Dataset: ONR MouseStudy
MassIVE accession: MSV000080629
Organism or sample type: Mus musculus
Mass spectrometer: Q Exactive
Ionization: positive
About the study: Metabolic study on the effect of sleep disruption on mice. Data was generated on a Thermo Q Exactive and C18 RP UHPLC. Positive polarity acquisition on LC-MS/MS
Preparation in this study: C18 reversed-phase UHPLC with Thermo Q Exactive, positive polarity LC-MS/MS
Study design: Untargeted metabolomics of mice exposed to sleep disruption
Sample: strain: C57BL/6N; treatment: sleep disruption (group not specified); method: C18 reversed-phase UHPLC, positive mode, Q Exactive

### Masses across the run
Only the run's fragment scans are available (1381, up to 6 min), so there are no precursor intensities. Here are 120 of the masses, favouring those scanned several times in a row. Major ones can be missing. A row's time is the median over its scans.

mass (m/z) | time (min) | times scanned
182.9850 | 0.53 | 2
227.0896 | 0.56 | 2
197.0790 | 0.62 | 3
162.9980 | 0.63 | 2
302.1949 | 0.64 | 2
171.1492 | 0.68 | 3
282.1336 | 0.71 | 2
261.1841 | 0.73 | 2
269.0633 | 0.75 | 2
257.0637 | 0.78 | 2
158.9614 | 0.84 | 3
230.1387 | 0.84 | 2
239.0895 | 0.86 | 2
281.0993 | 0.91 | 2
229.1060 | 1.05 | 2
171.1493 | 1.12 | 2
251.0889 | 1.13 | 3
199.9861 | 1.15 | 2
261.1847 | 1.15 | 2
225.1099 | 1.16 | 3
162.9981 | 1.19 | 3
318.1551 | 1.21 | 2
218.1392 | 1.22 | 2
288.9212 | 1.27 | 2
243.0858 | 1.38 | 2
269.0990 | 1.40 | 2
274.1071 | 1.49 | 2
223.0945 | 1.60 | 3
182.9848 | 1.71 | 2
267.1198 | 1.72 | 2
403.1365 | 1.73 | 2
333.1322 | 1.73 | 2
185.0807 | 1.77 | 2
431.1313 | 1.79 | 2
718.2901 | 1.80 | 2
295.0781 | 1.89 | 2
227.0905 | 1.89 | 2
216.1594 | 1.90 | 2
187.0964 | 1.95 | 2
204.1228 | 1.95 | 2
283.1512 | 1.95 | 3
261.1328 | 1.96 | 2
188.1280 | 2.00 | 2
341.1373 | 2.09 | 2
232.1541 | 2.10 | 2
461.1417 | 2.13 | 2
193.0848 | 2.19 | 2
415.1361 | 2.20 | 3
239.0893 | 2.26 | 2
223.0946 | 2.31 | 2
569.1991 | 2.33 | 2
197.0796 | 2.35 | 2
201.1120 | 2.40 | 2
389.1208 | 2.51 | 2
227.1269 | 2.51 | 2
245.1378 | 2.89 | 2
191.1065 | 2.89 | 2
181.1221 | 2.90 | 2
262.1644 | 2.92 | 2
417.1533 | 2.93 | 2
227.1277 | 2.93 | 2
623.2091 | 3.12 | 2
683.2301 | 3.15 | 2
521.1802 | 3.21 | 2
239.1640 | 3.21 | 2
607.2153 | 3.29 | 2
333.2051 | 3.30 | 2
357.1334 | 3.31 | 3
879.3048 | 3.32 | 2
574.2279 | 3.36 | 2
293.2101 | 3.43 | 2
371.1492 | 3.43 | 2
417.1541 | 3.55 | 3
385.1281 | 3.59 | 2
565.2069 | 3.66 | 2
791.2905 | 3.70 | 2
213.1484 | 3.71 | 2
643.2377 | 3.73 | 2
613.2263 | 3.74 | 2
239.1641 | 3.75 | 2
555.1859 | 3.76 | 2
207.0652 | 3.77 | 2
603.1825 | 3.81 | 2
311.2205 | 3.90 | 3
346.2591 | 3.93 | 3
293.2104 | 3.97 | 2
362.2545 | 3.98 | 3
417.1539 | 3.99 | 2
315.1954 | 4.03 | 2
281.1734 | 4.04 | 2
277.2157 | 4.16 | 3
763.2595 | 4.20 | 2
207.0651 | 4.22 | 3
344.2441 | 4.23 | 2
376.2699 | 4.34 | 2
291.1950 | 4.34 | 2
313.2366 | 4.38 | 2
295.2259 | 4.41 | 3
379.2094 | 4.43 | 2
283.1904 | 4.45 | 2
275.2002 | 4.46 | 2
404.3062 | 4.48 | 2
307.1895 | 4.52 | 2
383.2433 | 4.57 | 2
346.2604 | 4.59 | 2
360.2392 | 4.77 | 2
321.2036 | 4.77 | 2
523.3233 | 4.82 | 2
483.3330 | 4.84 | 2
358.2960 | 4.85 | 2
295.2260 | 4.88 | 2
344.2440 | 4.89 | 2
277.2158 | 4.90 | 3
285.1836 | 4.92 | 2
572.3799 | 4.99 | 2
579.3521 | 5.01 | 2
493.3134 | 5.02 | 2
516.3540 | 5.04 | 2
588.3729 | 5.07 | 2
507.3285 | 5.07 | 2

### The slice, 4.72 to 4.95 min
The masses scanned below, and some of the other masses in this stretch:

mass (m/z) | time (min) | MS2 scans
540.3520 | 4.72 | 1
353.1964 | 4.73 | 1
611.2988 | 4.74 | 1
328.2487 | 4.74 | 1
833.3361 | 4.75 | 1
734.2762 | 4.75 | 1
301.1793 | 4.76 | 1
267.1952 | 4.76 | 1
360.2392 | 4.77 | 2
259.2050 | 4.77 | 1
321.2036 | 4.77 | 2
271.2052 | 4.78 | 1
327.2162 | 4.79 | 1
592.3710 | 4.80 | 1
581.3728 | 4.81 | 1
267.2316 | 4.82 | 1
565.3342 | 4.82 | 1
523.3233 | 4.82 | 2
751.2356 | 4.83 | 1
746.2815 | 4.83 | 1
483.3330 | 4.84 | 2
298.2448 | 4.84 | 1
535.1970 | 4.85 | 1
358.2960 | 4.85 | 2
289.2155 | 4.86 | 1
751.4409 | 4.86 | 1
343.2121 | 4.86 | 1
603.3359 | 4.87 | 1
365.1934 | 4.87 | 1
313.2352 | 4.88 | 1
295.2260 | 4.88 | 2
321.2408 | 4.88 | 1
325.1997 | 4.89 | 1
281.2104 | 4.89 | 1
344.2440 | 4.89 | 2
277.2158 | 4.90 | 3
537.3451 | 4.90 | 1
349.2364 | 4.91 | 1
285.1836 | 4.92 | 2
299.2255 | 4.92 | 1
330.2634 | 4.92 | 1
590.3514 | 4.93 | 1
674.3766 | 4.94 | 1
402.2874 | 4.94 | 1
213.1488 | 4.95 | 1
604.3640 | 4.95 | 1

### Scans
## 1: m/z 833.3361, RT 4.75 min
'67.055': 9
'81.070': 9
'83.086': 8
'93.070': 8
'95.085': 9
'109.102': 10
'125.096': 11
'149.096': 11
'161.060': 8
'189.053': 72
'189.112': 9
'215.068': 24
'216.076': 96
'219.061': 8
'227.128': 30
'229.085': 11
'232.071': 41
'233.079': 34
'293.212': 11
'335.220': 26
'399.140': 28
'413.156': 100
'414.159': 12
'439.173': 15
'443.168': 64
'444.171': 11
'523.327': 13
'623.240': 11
Small ions: 109.102 C8H13+, 95.085 C7H11+, 93.070 C7H9+, 83.086 C6H11+, 81.070 C6H9+, 67.055 C5H7+.

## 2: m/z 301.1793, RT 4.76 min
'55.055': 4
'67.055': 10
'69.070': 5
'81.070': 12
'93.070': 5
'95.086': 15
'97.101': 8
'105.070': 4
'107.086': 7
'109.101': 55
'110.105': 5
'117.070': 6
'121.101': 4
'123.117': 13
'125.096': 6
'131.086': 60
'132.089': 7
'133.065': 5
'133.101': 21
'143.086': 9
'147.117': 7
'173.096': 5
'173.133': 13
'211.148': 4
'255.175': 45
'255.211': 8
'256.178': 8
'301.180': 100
Ion C19H25O3+, likely [M+H]+ of C19H24O3; structure open. Likely class: Prenol lipids.
Ranked candidates for C19H24O3 [M+H]+: Angustanoic acid G, CC(=O)c1ccc2c(c1)CCC1C(C)(C(=O)O)CCCC21C, p=0.49 | other, p=0.51
Peaks: 55.055 C4H7+ | 67.055 C5H7+ | 69.070 C5H9+ | 81.070 C6H9+ | 93.070 C7H9+ | 95.086 C7H11+ | 97.101 C7H13+ | 105.070 C8H9+ | 107.086 C8H11+ | 109.101 C8H13+ | 117.070 C9H9+ | 121.101 C9H13+ | 123.117 C9H15+ | 125.096 C8H13O+ | 131.086 C10H11+ | 133.065 C9H9O+ | 133.101 C10H13+ | 143.086 C11H11+ | 147.117 C11H15+ | 173.096 C12H13O+ | 173.133 C13H17+ | 211.148 C16H19+ (loss of C3H6O3) | 255.175 C18H23O+ (loss of CH2O2) | 301.180 precursor

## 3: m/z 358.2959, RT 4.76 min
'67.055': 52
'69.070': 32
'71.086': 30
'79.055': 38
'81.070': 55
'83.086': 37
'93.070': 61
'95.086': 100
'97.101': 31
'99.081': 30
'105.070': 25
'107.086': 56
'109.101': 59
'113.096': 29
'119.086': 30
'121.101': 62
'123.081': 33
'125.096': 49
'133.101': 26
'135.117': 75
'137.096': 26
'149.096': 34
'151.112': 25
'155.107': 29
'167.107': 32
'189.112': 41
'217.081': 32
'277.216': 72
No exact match. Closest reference: 14-hydroxy-14-(hydroxymethyl)-5,9-dimethyltetracyclo[11.2.1.0,.0,]hexadecane-5-carboxylic acid, CC1(C(=O)O)CCCC2(C)C3CCC4CC3(CCC12)CC4(O)CO ([M+NH4]+ 354.2639), shifted by +4.0313 (+H4). 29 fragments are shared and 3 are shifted. Formula C20H36O4, [M+NH4]+. The formula is firmer than the structure.
Peaks: 67.055 C5H7+ | 69.070 C5H9+ | 71.086 C5H11+ | 79.055 C6H7+ | 81.070 C6H9+ | 83.086 C6H11+ | 93.070 C7H9+ | 95.086 C7H11+ | 97.101 C7H13+ | 99.081 C6H11O+ | 105.070 C8H9+ | 107.086 C8H11+ | 109.101 C8H13+ | 113.096 C7H13O+ | 119.086 C9H11+ | 121.101 C9H13+ | 123.081 C8H11O+ | 125.096 C8H13O+ | 133.101 C10H13+ | 135.117 C10H15+ | 137.096 C9H13O+ | 149.096 C10H13O+ | 155.107 C9H15O2+

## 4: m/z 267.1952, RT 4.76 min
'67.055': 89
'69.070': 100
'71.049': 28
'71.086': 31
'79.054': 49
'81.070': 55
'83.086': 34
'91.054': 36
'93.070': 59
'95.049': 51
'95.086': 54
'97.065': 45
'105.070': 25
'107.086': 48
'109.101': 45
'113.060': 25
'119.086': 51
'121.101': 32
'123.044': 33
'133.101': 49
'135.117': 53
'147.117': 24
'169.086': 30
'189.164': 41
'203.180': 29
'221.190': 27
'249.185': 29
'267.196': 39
Ion formula C16H27O3+; adduct and structure open.
Peaks: 67.055 C5H7+ | 69.070 C5H9+ | 71.049 C4H7O+ | 71.086 C5H11+ | 79.054 C6H7+ | 81.070 C6H9+ | 83.086 C6H11+ | 91.054 C7H7+ | 93.070 C7H9+ | 95.049 C6H7O+ | 95.086 C7H11+ | 97.065 C6H9O+ | 105.070 C8H9+ | 107.086 C8H11+ | 109.101 C8H13+ | 113.060 C6H9O2+ | 119.086 C9H11+ | 121.101 C9H13+ | 123.044 C7H7O2+ | 133.101 C10H13+ | 135.117 C10H15+ | 147.117 C11H15+ | 169.086 C9H13O3+ (loss of C7H14) | 189.164 C14H21+ (loss of C2H6O3) | 203.180 C15H23+ (loss of CH2O2 + H2O) | 221.190 C15H25O+ (loss of CH2O2) | 249.185 C16H25O2+ (loss of H2O) | 267.196 precursor

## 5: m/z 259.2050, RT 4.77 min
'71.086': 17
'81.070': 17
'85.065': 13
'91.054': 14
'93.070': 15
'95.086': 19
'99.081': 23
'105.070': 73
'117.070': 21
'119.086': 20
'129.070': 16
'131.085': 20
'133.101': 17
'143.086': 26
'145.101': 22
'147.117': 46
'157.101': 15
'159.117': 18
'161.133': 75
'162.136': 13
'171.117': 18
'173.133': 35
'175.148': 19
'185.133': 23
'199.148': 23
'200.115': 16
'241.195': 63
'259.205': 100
Ion formula C18H27O+; adduct and structure open. Likely class: Fatty Acyls.
Peaks: 71.086 C5H11+ | 81.070 C6H9+ | 85.065 C5H9O+ | 91.054 C7H7+ | 93.070 C7H9+ | 95.086 C7H11+ | 99.081 C6H11O+ | 105.070 C8H9+ | 117.070 C9H9+ | 119.086 C9H11+ | 129.070 C10H9+ | 131.085 C10H11+ | 133.101 C10H13+ | 143.086 C11H11+ | 145.101 C11H13+ | 147.117 C11H15+ | 157.101 C12H13+ | 159.117 C12H15+ | 161.133 C12H17+ (loss of C6H10O) | 171.117 C13H15+ (loss of C5H12O) | 173.133 C13H17+ (loss of C5H10O) | 175.148 C13H19+ (loss of C5H8O) | 185.133 C14H17+ (loss of C4H10O) | 199.148 C15H19+ (loss of C3H8O) | 241.195 C18H25+ (loss of H2O) | 259.205 precursor

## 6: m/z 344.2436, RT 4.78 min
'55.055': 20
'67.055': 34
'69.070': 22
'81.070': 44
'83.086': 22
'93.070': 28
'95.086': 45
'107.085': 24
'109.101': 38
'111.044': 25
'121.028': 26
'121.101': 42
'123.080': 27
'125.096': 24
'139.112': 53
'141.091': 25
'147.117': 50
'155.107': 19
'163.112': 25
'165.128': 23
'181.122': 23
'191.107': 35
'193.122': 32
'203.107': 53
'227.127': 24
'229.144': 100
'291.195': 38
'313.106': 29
Ion C18H34NO5+, likely [M+NH4]+ of C18H30O5; structure open.
Peaks: 55.055 C4H7+ | 67.055 C5H7+ | 69.070 C5H9+ | 81.070 C6H9+ | 83.086 C6H11+ | 93.070 C7H9+ | 95.086 C7H11+ | 107.085 C8H11+ | 109.101 C8H13+ | 111.044 C6H7O2+ | 121.028 C7H5O2+ | 121.101 C9H13+ | 123.080 C8H11O+ | 125.096 C8H13O+ | 139.112 C9H15O+ | 141.091 C8H13O2+ | 147.117 C11H15+ | 155.107 C9H15O2+ | 163.112 C11H15O+ | 165.128 C11H17O+ | 181.122 C11H17O2+ | 227.127 C12H19O4+ | 229.144 C12H21O4+ | 291.195 C18H27O3+ (loss of 2 H2O + NH3)

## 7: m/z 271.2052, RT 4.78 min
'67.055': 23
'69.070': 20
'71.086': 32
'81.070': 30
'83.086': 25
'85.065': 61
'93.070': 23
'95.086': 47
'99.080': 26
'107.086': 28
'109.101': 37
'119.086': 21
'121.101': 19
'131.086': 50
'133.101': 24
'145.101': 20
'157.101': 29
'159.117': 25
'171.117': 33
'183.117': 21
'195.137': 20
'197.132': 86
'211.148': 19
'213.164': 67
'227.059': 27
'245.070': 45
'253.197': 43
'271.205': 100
Ion formula C19H27O+; adduct and structure open. Likely class: Prenol lipids.
Peaks: 67.055 C5H7+ | 69.070 C5H9+ | 71.086 C5H11+ | 81.070 C6H9+ | 83.086 C6H11+ | 85.065 C5H9O+ | 93.070 C7H9+ | 95.086 C7H11+ | 99.080 C6H11O+ | 107.086 C8H11+ | 109.101 C8H13+ | 119.086 C9H11+ | 121.101 C9H13+ | 131.086 C10H11+ | 133.101 C10H13+ | 145.101 C11H13+ | 157.101 C12H13+ | 159.117 C12H15+ | 171.117 C13H15+ | 183.117 C14H15+ (loss of C5H12O) | 197.132 C15H17+ (loss of C4H10O) | 211.148 C16H19+ (loss of C3H8O) | 213.164 C16H21+ (loss of C3H6O) | 253.197 C19H25+ (loss of H2O) | 271.205 precursor

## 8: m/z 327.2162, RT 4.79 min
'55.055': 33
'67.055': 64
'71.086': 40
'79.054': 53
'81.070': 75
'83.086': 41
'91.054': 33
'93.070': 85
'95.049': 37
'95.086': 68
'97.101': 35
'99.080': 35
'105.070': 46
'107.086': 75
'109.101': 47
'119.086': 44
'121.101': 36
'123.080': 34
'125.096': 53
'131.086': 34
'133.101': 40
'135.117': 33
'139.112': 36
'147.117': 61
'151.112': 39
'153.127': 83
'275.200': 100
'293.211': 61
Ion C18H31O5+, likely [M+H]+ of C18H30O5; structure open.
Peaks: 55.055 C4H7+ | 67.055 C5H7+ | 71.086 C5H11+ | 79.054 C6H7+ | 81.070 C6H9+ | 83.086 C6H11+ | 91.054 C7H7+ | 93.070 C7H9+ | 95.049 C6H7O+ | 95.086 C7H11+ | 97.101 C7H13+ | 99.080 C6H11O+ | 105.070 C8H9+ | 107.086 C8H11+ | 109.101 C8H13+ | 119.086 C9H11+ | 121.101 C9H13+ | 123.080 C8H11O+ | 125.096 C8H13O+ | 131.086 C10H11+ | 133.101 C10H13+ | 135.117 C10H15+ | 139.112 C9H15O+ | 147.117 C11H15+ | 151.112 C10H15O+ | 153.127 C10H17O+

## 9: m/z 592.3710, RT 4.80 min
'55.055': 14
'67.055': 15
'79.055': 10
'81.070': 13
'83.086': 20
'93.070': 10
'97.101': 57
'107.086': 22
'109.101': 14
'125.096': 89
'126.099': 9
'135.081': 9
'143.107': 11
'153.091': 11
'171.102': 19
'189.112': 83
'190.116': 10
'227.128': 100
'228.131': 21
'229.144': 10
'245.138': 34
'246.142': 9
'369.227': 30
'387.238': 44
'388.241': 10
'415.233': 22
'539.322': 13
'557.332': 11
Ion C29H54NO11+, likely [M+NH4]+ of C29H50O11; structure open.
Peaks: 55.055 C4H7+ | 67.055 C5H7+ | 79.055 C6H7+ | 81.070 C6H9+ | 83.086 C6H11+ | 93.070 C7H9+ | 97.101 C7H13+ | 107.086 C8H11+ | 109.101 C8H13+ | 125.096 C8H13O+ | 135.081 C9H11O+ | 143.107 C8H15O2+ | 153.091 C9H13O2+ | 171.102 C9H15O3+ | 189.112 C9H17O4+ | 227.128 C12H19O4+ | 229.144 C12H21O4+ | 245.138 C12H21O5+ | 369.227 C20H33O6+ | 387.238 C20H35O7+ | 415.233 C21H35O8+ | 539.322 C29H47O9+ (loss of 2 H2O + NH3) | 557.332 C29H49O10+ (loss of H2O + NH3)

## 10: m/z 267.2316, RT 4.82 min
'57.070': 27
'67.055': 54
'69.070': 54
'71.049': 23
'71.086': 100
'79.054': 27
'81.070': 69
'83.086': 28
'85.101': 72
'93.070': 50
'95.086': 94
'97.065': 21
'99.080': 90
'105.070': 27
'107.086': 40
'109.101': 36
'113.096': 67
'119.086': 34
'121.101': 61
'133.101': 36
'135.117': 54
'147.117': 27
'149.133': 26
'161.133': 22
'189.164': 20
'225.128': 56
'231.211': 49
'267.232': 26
Ion formula C17H31O2+; adduct and structure open.
Peaks: 57.070 C4H9+ | 67.055 C5H7+ | 69.070 C5H9+ | 71.049 C4H7O+ | 71.086 C5H11+ | 79.054 C6H7+ | 81.070 C6H9+ | 83.086 C6H11+ | 85.101 C6H13+ | 93.070 C7H9+ | 95.086 C7H11+ | 97.065 C6H9O+ | 99.080 C6H11O+ | 105.070 C8H9+ | 107.086 C8H11+ | 109.101 C8H13+ | 113.096 C7H13O+ | 119.086 C9H11+ | 121.101 C9H13+ | 133.101 C10H13+ | 135.117 C10H15+ | 149.133 C11H17+ | 189.164 C14H21+ | 231.211 C17H27+ (loss of 2 H2O) | 267.232 precursor

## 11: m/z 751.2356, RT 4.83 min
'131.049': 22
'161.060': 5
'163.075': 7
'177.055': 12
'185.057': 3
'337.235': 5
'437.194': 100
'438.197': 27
Ion C40H40NaO13+, likely [M+Na]+ of C40H40O13; structure open. This ion alone may not settle the call.
Peaks: 131.049 C9H7O+ | 161.060 C10H9O2+ | 163.075 C10H11O2+ | 177.055 C10H9O3+

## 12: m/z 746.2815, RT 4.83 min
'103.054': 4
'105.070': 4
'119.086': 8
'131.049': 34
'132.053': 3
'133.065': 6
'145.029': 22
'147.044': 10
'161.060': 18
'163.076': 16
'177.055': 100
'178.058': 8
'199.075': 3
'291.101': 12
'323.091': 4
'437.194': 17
Comes out with scan 11, and together they fit one molecule, C40H40O13, as [M+Na]+ there and [M+NH4]+ here. So this ion is probably C40H44NO13+.
Ranked candidates for C40H40O13 [M+NH4]+: COc1cc(C=CC(=O)OCC=Cc2ccc(OC(COC(=O)C=Cc3ccc(O)c(OC)c3)C(O)c3ccc(O)c(OC)c3)c(OC)c2)ccc1O (in silico), p=0.22 | other, p=0.78
Peaks: 105.070 C8H9+ | 119.086 C9H11+ | 131.049 C9H7O+ | 133.065 C9H9O+ | 145.029 C9H5O2+ | 147.044 C9H7O2+ | 161.060 C10H9O2+ | 163.076 C10H11O2+ | 177.055 C10H9O3+ | 291.101 C19H15O3+ | 437.194 C26H29O6+

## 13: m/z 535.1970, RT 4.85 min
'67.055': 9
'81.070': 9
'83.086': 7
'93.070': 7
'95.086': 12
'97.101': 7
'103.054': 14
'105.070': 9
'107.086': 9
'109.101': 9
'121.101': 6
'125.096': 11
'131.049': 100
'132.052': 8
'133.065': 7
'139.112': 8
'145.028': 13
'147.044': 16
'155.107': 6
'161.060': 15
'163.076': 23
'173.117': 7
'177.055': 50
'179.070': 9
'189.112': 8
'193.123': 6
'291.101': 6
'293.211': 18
Tentative composition C30H31O9+.
Peaks: 67.055 C5H7+ | 81.070 C6H9+ | 83.086 C6H11+ | 93.070 C7H9+ | 95.086 C7H11+ | 97.101 C7H13+ | 103.054 C8H7+ | 105.070 C8H9+ | 107.086 C8H11+ | 109.101 C8H13+ | 121.101 C9H13+ | 125.096 C8H13O+ | 131.049 C9H7O+ | 133.065 C9H9O+ | 139.112 C9H15O+ | 145.028 C9H5O2+ | 147.044 C9H7O2+ | 155.107 C9H15O2+ | 161.060 C10H9O2+ | 163.076 C10H11O2+ | 173.117 C9H17O3+ | 177.055 C10H9O3+ | 179.070 C10H11O3+ | 189.112 C9H17O4+ | 193.123 C12H17O2+ | 291.101 C19H15O3+

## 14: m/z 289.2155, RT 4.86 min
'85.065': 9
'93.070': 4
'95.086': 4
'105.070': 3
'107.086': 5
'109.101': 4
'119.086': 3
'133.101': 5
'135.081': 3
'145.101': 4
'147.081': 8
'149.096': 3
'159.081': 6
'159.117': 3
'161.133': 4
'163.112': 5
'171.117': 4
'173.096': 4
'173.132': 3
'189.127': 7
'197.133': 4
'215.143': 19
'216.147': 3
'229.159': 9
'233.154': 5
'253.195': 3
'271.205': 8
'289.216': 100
Ion formula C19H29O2+; adduct and structure open.
Peaks: 85.065 C5H9O+ | 93.070 C7H9+ | 95.086 C7H11+ | 105.070 C8H9+ | 107.086 C8H11+ | 109.101 C8H13+ | 119.086 C9H11+ | 133.101 C10H13+ | 135.081 C9H11O+ | 145.101 C11H13+ | 147.081 C10H11O+ | 149.096 C10H13O+ | 159.081 C11H11O+ | 159.117 C12H15+ | 161.133 C12H17+ | 163.112 C11H15O+ | 171.117 C13H15+ | 173.096 C12H13O+ | 173.132 C13H17+ | 189.127 C13H17O+ | 215.143 C15H19O+ (loss of C4H10O) | 229.159 C16H21O+ (loss of C3H8O) | 233.154 C15H21O2+ (loss of C4H8) | 253.195 C19H25+ (loss of 2 H2O) | 271.205 C19H27O+ (loss of H2O) | 289.216 precursor

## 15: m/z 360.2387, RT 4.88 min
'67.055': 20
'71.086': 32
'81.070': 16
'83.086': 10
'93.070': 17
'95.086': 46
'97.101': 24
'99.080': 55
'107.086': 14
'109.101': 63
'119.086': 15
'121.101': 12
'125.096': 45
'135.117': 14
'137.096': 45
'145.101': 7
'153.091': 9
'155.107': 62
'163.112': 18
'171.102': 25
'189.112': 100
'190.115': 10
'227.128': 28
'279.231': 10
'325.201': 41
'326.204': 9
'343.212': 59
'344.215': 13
Ion C18H34NO6+, likely [M+NH4]+ of C18H30O6; structure open.
Peaks: 67.055 C5H7+ | 71.086 C5H11+ | 81.070 C6H9+ | 83.086 C6H11+ | 93.070 C7H9+ | 95.086 C7H11+ | 97.101 C7H13+ | 99.080 C6H11O+ | 107.086 C8H11+ | 109.101 C8H13+ | 119.086 C9H11+ | 121.101 C9H13+ | 125.096 C8H13O+ | 135.117 C10H15+ | 137.096 C9H13O+ | 145.101 C11H13+ | 153.091 C9H13O2+ | 155.107 C9H15O2+ | 163.112 C11H15O+ | 171.102 C9H15O3+ | 189.112 C9H17O4+ | 227.128 C12H19O4+ | 325.201 C18H29O5+ (loss of H2O + NH3) | 343.212 C18H31O6+ (loss of NH3)

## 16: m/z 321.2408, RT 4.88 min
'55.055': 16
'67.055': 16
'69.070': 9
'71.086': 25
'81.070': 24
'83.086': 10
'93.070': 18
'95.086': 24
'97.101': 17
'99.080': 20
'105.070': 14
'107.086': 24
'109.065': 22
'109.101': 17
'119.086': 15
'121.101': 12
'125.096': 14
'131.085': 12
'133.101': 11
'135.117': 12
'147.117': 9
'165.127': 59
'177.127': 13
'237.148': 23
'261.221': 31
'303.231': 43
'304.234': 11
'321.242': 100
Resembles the [M+H-2H2O]+ spectrum of 8-hydroxy-8-(3-octyloxiran-2-yl)octanoic acid (CCCCCCCCC1OC1C(O)CCCCCCC(=O)O, m/z 279.2319); the precursor differs by +C2H2O. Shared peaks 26, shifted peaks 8. Ion formula C20H33O3+. Treat the relationship as a lead only.
Peaks: 55.055 C4H7+ | 67.055 C5H7+ | 69.070 C5H9+ | 71.086 C5H11+ | 81.070 C6H9+ | 83.086 C6H11+ | 93.070 C7H9+ | 95.086 C7H11+ | 97.101 C7H13+ | 99.080 C6H11O+ | 105.070 C8H9+ | 107.086 C8H11+ | 109.065 C7H9O+ | 109.101 C8H13+ | 119.086 C9H11+ | 121.101 C9H13+ | 125.096 C8H13O+ | 131.085 C10H11+ | 133.101 C10H13+ | 135.117 C10H15+ | 147.117 C11H15+ | 165.127 C11H17O+ | 177.127 C12H17O+ | 237.148 C14H21O3+ (loss of C6H12) | 261.221 C18H29O+ (loss of C2H4O2) | 303.231 C20H31O2+ (loss of H2O) | 321.242 precursor

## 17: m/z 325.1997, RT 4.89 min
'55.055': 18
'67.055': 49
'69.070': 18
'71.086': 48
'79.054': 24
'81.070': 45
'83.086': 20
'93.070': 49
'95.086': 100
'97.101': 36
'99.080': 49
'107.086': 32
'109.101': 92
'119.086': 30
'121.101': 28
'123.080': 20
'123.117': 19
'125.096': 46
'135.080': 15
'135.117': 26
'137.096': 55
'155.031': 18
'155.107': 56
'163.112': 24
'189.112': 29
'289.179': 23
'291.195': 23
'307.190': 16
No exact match. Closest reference: FA 18:3;O2 ([M+H-H2O]+ 293.2111), shifted by +31.9898 (+O2). (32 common, 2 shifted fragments) Ion formula C18H29O5+. Treat the relationship as a lead only.
Peaks: 55.055 C4H7+ | 67.055 C5H7+ | 69.070 C5H9+ | 79.054 C6H7+ | 81.070 C6H9+ | 83.086 C6H11+ | 93.070 C7H9+ | 95.086 C7H11+ | 97.101 C7H13+ | 107.086 C8H11+ | 109.101 C8H13+ | 119.086 C9H11+ | 121.101 C9H13+ | 123.080 C8H11O+ | 123.117 C9H15+ | 125.096 C8H13O+ | 135.080 C9H11O+ | 135.117 C10H15+ | 137.096 C9H13O+ | 155.107 C9H15O2+ | 163.112 C11H15O+ | 307.190 C18H27O4+ (loss of H2O)

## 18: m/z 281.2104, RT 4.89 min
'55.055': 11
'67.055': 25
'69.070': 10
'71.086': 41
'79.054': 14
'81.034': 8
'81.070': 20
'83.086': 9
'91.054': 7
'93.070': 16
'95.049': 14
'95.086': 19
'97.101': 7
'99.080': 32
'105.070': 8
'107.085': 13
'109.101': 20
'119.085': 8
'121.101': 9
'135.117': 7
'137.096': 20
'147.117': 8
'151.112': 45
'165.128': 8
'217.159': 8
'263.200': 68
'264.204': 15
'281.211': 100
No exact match. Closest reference: FA 18:2;O3 ([M+H-2H2O]+ 293.2111), shifted by -12.0000 (-C). 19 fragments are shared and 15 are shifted. That gives C17H29O3+. The scaffold is a hypothesis.
Peaks: 55.055 C4H7+ | 67.055 C5H7+ | 69.070 C5H9+ | 71.086 C5H11+ | 79.054 C6H7+ | 81.070 C6H9+ | 83.086 C6H11+ | 91.054 C7H7+ | 93.070 C7H9+ | 95.049 C6H7O+ | 95.086 C7H11+ | 97.101 C7H13+ | 105.070 C8H9+ | 107.085 C8H11+ | 109.101 C8H13+ | 119.085 C9H11+ | 121.101 C9H13+ | 135.117 C10H15+ | 137.096 C9H13O+ | 147.117 C11H15+ | 151.112 C10H15O+ | 263.200 C17H27O2+ (loss of H2O) | 281.211 precursor

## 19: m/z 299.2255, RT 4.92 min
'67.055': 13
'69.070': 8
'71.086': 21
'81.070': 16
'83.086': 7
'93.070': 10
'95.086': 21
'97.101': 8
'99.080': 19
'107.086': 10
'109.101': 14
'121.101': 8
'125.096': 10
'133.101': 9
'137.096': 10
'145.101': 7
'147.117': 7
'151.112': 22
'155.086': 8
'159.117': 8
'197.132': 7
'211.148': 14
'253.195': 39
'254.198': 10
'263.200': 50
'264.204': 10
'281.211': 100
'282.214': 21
Small ions: 121.101 C9H13+, 109.101 C8H13+, 107.086 C8H11+, 97.101 C7H13+, 95.086 C7H11+, 93.070 C7H9+, 83.086 C6H11+, 81.070 C6H9+, 71.086 C5H11+, 69.070 C5H9+, 67.055 C5H7+.

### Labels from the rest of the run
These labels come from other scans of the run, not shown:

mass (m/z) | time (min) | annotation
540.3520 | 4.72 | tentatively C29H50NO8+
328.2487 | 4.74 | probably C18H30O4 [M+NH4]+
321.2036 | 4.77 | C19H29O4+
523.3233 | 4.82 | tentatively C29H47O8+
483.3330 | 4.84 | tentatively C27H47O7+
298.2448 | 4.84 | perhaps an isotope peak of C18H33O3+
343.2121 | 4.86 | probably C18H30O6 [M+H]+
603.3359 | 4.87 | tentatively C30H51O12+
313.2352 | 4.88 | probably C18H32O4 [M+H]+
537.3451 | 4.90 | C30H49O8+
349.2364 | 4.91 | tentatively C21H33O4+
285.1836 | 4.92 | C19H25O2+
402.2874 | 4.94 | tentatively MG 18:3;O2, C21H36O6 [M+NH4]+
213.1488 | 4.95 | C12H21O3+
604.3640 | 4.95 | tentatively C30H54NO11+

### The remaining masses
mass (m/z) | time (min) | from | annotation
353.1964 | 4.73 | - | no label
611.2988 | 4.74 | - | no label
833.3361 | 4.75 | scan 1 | no label
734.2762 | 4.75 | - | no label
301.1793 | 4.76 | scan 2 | probably C19H24O3 [M+H]+
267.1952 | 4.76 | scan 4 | C16H27O3+
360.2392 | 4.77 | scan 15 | probably C18H30O6 [M+NH4]+
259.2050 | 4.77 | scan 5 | C18H27O+
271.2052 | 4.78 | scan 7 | C19H27O+
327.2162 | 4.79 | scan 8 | probably C18H30O5 [M+H]+
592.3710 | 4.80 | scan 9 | probably C29H50O11 [M+NH4]+
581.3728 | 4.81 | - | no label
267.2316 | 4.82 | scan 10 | C17H31O2+
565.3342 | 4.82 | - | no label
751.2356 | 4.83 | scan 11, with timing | probably [M+Na]+ of the molecule that gives 746.2815 (C40H40O13)
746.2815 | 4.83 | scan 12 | probably C40H40O13 [M+NH4]+
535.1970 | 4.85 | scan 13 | tentatively C30H31O9+
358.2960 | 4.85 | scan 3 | probably C20H36O4 [M+NH4]+
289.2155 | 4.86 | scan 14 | C19H29O2+
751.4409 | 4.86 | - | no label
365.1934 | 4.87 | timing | probably [M+Na]+ of the molecule that gives 343.2121 (C18H30O6)
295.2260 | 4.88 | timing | probably [M+H-H2O]+ of the molecule that gives 313.2352 (C18H32O4)
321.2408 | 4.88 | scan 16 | C20H33O3+
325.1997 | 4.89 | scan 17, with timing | probably [M+H-H2O]+ of the molecule that gives 343.2121 (C18H30O6)
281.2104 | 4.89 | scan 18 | C17H29O3+
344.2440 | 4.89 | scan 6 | probably C18H30O5 [M+NH4]+
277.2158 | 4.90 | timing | probably [M+H-2H2O]+ of the molecule that gives 313.2352 (C18H32O4)
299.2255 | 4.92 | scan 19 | no label
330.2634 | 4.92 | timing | probably [M+NH4]+ of the molecule that gives 313.2352 (C18H32O4)
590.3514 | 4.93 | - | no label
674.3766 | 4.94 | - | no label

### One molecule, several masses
- At 4.83 min, 2 masses probably come from one molecule, C40H40O13: 746.2815 [M+NH4]+ and 751.2356 [M+Na]+.
- At 4.86 min, 3 masses probably come from one molecule, C18H30O6: 343.2121 [M+H]+, 365.1934 [M+Na]+ and 325.1997 [M+H-H2O]+.
- At 4.88 min, 4 masses probably come from one molecule, C18H32O4: 313.2352 [M+H]+, 330.2634 [M+NH4]+, 295.2260 [M+H-H2O]+ and 277.2158 [M+H-2H2O]+.